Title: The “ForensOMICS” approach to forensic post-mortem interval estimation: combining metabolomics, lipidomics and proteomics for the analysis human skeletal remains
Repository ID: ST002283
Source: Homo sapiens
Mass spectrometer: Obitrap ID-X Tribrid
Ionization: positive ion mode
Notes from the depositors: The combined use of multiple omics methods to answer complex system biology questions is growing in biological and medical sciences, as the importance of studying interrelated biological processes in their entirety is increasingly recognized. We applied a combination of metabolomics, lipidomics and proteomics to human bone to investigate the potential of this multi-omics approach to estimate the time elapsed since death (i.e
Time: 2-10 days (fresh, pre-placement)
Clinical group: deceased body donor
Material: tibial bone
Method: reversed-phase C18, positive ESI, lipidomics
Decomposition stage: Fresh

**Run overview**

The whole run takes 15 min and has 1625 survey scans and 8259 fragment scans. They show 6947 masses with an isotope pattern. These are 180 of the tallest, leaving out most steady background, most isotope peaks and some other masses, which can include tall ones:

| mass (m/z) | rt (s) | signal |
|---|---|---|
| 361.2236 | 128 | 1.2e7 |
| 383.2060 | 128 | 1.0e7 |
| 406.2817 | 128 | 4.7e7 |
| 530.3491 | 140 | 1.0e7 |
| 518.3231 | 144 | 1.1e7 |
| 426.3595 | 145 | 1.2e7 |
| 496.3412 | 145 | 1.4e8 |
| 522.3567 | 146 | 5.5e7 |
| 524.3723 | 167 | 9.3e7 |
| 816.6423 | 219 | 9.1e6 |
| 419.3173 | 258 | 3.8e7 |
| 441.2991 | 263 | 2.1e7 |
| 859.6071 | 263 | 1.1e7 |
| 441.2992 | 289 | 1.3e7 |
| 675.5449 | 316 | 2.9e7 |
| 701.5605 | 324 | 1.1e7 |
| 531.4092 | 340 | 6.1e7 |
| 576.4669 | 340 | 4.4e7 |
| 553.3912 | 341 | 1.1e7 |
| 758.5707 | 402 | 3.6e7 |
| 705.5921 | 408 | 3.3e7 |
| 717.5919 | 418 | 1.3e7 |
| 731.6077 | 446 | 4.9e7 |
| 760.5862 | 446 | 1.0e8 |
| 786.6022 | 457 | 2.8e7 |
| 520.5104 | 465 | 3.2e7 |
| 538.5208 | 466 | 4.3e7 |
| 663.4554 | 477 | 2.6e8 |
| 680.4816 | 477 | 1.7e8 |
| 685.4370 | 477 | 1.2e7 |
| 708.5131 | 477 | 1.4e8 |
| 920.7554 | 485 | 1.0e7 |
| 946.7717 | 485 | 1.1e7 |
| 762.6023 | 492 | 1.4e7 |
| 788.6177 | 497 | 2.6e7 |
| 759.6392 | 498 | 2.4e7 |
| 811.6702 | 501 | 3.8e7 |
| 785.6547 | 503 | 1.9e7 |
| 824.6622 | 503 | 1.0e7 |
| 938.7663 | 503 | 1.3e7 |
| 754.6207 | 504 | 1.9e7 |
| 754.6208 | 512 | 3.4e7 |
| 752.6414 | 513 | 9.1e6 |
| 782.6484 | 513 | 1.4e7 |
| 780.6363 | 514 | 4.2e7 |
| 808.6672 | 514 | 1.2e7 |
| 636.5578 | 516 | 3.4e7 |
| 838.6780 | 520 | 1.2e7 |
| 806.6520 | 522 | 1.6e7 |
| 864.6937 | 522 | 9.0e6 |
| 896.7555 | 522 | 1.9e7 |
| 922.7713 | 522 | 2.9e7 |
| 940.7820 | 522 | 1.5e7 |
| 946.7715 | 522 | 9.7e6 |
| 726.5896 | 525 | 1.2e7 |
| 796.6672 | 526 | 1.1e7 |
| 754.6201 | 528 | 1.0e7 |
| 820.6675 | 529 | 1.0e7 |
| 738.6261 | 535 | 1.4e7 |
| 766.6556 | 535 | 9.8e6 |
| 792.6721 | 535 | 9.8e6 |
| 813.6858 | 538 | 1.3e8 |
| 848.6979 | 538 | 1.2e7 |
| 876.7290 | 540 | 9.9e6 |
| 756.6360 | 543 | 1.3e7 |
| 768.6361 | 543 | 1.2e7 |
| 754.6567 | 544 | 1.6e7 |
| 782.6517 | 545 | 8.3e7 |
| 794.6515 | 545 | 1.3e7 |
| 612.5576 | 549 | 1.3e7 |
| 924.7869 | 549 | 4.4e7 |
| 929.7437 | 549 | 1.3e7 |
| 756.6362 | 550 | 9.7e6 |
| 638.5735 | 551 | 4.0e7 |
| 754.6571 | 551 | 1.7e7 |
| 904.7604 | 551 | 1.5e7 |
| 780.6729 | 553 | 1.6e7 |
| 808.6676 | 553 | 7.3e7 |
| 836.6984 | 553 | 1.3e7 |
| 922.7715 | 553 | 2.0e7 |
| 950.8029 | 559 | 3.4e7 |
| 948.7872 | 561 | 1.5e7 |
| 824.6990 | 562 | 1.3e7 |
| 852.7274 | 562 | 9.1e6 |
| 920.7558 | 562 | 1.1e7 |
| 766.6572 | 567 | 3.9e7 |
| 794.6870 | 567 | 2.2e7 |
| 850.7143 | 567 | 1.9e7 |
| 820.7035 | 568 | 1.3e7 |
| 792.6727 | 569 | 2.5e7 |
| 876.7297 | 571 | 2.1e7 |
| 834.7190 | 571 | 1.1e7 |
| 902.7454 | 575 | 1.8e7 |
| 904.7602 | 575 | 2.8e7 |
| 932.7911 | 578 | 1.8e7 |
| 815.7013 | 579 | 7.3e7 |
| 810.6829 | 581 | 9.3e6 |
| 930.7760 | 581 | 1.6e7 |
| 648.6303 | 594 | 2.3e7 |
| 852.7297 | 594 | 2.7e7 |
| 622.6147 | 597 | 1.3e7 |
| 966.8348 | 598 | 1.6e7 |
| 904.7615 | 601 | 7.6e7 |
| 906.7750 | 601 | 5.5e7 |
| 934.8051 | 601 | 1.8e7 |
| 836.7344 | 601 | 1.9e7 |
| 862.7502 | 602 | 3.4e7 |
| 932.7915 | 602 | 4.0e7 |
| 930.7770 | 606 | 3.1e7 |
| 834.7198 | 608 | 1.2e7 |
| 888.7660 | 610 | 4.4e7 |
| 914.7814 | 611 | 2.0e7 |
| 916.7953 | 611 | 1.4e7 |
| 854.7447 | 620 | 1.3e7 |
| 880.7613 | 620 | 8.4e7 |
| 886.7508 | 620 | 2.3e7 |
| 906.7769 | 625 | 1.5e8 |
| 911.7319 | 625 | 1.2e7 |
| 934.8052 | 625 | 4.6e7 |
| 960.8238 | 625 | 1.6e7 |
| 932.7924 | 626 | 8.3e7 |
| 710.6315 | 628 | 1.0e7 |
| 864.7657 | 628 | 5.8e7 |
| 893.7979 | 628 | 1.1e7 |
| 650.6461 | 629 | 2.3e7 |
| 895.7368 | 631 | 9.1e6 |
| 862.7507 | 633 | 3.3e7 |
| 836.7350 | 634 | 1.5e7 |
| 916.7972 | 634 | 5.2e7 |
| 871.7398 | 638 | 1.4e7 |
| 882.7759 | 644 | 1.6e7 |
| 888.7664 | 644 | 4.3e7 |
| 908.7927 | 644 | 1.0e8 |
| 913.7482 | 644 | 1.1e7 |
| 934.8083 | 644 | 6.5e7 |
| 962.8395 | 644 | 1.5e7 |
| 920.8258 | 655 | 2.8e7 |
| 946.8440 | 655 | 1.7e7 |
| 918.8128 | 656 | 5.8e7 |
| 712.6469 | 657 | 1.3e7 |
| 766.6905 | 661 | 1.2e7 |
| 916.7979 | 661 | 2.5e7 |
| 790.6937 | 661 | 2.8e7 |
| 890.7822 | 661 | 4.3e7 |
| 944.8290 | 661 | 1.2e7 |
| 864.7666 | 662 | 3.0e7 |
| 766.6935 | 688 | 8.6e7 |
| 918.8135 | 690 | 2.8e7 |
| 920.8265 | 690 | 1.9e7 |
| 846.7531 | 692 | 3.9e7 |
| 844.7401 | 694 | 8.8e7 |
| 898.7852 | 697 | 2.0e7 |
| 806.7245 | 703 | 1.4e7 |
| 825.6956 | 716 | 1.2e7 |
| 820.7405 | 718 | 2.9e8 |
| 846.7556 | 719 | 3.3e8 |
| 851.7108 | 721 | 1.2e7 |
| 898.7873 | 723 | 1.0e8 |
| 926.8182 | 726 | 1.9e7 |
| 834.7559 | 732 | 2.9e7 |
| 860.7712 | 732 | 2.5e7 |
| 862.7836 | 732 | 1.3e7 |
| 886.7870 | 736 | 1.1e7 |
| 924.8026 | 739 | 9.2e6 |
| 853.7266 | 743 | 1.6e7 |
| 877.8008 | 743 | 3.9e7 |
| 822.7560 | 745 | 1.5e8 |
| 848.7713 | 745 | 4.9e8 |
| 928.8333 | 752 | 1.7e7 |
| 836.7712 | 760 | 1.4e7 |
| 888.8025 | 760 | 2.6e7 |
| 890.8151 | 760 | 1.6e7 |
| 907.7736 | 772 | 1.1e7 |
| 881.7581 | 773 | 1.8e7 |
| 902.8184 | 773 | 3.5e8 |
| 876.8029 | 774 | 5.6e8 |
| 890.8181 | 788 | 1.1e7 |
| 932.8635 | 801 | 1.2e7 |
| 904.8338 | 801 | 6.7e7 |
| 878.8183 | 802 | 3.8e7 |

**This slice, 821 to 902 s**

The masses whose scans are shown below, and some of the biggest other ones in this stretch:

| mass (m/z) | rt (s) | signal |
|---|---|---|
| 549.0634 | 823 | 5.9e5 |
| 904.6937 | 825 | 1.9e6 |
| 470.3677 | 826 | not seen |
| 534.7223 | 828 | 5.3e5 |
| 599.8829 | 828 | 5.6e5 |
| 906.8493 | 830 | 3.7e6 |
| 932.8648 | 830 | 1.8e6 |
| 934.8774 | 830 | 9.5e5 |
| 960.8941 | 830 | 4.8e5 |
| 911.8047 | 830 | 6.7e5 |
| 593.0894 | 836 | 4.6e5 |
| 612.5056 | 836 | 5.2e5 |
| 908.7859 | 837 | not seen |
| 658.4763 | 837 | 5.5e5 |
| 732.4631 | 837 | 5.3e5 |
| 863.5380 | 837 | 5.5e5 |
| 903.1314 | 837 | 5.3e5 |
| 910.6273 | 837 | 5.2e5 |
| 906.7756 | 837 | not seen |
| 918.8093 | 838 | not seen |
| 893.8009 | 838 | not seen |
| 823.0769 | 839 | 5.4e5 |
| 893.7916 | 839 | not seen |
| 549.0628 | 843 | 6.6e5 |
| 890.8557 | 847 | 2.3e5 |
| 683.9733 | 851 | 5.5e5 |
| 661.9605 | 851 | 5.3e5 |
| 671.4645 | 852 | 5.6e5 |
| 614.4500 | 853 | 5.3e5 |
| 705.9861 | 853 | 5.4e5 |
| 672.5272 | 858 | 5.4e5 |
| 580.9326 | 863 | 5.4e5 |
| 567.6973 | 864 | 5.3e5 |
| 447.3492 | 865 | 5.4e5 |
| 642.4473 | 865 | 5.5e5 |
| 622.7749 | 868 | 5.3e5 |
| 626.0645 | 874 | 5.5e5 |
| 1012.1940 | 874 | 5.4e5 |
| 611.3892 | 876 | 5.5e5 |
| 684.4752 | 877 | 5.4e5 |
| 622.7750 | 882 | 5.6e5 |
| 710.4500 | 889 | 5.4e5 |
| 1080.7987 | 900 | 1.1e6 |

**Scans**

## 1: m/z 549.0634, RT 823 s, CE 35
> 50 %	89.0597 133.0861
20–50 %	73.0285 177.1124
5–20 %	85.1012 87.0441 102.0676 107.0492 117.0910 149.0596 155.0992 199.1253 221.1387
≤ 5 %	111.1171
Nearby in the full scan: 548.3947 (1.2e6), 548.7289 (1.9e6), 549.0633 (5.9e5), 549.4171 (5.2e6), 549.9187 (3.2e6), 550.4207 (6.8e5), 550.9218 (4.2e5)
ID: By mass alone: 117.0910 C6H13O2+, 107.0492 C7H7O+, 89.0597 C4H9O2+, 87.0441 C4H7O2+, 85.1012 C6H13+, 73.0285 C3H5O2+. Possible markers: 89.0597 (polyethylene glycol unit). Formula candidates: C14H23N4O15P2+ 0.27. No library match. The spectrum may be mixed.

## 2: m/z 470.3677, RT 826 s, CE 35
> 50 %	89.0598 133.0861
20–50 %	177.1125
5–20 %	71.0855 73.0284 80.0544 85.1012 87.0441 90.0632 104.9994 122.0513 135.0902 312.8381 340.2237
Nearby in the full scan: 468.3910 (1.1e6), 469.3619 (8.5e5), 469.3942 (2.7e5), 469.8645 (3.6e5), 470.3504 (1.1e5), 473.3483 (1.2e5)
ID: Ion formula probably C23H52NO8+. (p = 0.65).
Peak assignments: 71.0855 = C5H11+; 73.0284 = C3H5O2+; 85.1012 = C6H13+; 87.0441 = C4H7O2+; 89.0598 = C4H9O2+
Candidates for C23H48O8 [M+NH4]+, with the chance of each: CCCCCCCCCOCCOCCOCCOCCOCCOCCOCCO 30%; something else 70%

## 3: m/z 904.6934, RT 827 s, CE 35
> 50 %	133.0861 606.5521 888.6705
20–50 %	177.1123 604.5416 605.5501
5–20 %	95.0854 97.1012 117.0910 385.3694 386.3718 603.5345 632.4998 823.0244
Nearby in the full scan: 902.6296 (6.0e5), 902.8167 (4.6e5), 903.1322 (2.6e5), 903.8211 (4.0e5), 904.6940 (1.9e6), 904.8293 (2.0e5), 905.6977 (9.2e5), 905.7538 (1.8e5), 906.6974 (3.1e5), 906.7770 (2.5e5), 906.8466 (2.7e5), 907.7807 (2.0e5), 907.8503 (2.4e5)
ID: By mass alone: 117.0910 C6H13O2+, 97.1012 C7H13+, 95.0854 C7H11+. No formula scored well. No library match.

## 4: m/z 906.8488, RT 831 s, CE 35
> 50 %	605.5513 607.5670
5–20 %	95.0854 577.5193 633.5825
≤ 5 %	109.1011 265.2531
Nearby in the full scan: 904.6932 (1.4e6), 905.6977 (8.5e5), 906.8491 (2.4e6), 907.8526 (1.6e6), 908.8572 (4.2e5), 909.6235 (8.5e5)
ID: Lipid: TG 54:1 (C57H108O6, [M+NH4]+).
Peak assignments: 95.0854 = C7H11+; 109.1011 = C8H13+; 265.2531 = C18H33O+; 577.5193 = C37H69O4+; 605.5513 = C39H73O4+; 607.5670 = C39H75O4+; 633.5825 = C41H77O4+

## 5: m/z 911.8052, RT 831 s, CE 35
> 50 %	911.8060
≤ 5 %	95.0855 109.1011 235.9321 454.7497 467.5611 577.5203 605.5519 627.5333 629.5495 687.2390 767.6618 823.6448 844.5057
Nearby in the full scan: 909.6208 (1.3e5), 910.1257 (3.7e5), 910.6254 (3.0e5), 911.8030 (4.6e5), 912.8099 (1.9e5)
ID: Appears at about the same time as scan 4, and together they fit one molecule, C57H108O6, as [M+NH4]+ there and [M+Na]+ here. From this scan alone: Ion formula probably C59H107O6+.
Peak assignments: 95.0855 = C7H11+; 109.1011 = C8H13+; 577.5203 = C37H69O4+; 605.5519 = C39H73O4+; 627.5333 = C41H71O4+; 629.5495 = C41H73O4+; 911.8060 = precursor

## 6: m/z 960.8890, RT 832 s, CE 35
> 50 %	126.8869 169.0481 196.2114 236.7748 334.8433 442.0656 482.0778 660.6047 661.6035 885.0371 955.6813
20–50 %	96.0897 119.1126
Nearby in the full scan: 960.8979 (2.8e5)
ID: Composition C61H116NO6+; not identified further. The selected precursor is its M+2 isotope peak.

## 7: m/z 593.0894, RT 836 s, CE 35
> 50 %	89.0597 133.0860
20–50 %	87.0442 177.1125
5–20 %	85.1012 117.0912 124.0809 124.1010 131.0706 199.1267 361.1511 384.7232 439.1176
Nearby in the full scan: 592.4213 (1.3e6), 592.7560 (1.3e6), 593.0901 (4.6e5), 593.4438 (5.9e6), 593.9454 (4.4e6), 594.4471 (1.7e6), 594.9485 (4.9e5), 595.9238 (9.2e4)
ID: By mass alone: 131.0706 C6H11O3+, 117.0912 C6H13O2+, 89.0597 C4H9O2+, 87.0442 C4H7O2+, 85.1012 C6H13+. Possible markers: 89.0597 (polyethylene glycol unit). No formula scored well. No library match. The spectrum may be mixed.

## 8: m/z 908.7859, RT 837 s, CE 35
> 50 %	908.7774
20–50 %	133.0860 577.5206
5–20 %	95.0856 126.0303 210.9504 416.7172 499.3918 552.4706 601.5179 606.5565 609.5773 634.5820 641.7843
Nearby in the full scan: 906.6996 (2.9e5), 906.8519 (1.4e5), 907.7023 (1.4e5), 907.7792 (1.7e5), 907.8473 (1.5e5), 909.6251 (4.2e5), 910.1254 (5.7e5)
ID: Ion formula probably C55H104NO8+.

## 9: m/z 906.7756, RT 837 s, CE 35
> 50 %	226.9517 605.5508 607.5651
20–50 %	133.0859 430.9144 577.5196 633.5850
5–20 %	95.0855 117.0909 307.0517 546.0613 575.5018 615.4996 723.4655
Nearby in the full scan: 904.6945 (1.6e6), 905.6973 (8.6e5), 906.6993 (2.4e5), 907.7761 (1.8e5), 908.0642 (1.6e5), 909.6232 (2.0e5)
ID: Ion formula probably C55H104NO8+.
Peak assignments: 95.0855 = C7H11+; 117.0909 = C6H13O2+; 575.5018 = C37H67O4+; 577.5196 = C37H69O4+; 605.5508 = C39H73O4+; 607.5651 = C39H75O4+

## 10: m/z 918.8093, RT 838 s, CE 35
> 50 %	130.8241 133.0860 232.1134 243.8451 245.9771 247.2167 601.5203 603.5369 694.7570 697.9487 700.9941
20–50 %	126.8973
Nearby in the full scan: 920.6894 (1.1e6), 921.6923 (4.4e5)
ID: Ion formula probably C57H108NO7+. A better scan would help confirm this.

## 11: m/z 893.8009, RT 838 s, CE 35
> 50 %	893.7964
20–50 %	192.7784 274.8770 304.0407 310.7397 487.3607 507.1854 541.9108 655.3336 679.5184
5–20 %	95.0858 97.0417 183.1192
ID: Ion formula probably C55H106NO7+. The selected precursor is its M+1 isotope peak.

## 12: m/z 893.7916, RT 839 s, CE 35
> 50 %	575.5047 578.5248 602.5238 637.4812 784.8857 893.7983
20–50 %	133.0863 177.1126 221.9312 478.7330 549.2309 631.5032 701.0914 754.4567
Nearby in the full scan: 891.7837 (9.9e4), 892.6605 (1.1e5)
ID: Ion formula probably C57H106NaO5+. Another ion of the same compound would help confirm this.

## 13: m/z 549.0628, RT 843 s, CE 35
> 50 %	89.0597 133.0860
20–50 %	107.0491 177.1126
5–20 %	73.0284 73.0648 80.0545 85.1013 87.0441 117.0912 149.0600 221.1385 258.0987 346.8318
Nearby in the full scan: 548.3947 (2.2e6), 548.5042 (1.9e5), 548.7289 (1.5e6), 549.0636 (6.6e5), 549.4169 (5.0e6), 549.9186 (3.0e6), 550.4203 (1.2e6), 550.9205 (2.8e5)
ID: By mass alone: 117.0912 C6H13O2+, 107.0491 C7H7O+, 89.0597 C4H9O2+, 87.0441 C4H7O2+, 85.1013 C6H13+, 73.0648 C4H9O+, 73.0284 C3H5O2+. Possible markers: 89.0597 (polyethylene glycol unit). No formula scored well. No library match. The spectrum may be mixed.

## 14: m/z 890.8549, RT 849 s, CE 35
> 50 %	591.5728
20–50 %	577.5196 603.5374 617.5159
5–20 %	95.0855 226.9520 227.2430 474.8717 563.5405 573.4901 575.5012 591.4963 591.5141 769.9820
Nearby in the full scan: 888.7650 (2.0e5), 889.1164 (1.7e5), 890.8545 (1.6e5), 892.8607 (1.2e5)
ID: Ion C57H112NO5+, likely [M+NH4]+ of C57H108O5; structure open. (p = 1.00). Likely class: Glycerolipids.
Peak assignments: 95.0855 = C7H11+; 563.5405 = C37H71O3+; 577.5196 = C37H69O4+; 591.5728 = C39H75O3+

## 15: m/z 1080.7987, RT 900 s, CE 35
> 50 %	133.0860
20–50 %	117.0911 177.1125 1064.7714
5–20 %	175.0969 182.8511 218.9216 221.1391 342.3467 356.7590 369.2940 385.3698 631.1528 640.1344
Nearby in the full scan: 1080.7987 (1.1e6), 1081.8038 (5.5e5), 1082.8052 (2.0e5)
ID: Ion formula probably C54H114NO19+. (p = 0.86).
Peak assignments: 117.0911 = C6H13O2+; 175.0969 = C8H15O4+; 221.1391 = C10H21O5+; 385.3698 = C27H47N+•; 1064.7714 = C53H110NO19+ (loss of CH4)

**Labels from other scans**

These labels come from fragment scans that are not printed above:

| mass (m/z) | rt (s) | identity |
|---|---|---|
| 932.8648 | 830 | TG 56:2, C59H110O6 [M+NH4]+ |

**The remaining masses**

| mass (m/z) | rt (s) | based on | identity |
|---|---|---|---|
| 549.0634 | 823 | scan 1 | no label |
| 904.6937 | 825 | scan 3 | no label |
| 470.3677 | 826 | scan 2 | tentatively C23H52NO8+ (not in the survey scan, so doubtful) |
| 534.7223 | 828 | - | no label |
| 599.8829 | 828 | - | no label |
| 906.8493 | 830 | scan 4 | TG 54:1, C57H108O6 [M+NH4]+ |
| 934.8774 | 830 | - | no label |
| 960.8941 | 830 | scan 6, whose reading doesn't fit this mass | no label |
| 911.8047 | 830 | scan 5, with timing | tentatively C59H107O6+, though it may just be [M+Na]+ of the molecule that gives 906.8493 (TG 54:1) |
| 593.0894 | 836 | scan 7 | no label |
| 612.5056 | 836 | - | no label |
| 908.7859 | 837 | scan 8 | perhaps an isotope peak of C55H104NO8+ (not in the survey scan, so doubtful) |
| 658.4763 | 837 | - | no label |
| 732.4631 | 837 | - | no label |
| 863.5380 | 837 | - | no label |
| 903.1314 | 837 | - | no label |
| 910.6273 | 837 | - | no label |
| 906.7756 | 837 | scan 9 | tentatively C55H104NO8+ (not in the survey scan, so doubtful) |
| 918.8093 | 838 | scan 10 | tentatively C57H108NO7+ (not in the survey scan, so doubtful) |
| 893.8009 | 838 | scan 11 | perhaps an isotope peak of C55H106NO7+ (not in the survey scan, so doubtful) |
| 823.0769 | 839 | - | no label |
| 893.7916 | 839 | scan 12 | tentatively C57H106NaO5+ (not in the survey scan, so doubtful) |
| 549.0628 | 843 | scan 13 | no label |
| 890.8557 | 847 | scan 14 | probably C57H108O5 [M+NH4]+ |
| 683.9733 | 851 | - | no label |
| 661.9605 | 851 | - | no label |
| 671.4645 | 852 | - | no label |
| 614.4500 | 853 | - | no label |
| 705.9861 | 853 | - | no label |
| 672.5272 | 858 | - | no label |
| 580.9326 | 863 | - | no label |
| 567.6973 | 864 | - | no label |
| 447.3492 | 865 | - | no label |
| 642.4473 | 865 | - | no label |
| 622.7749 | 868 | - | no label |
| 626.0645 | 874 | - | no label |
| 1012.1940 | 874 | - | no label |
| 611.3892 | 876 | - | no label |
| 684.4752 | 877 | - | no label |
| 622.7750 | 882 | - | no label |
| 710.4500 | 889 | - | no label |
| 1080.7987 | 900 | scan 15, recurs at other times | tentatively C54H114NO19+ (perhaps background, or a peak's tail) |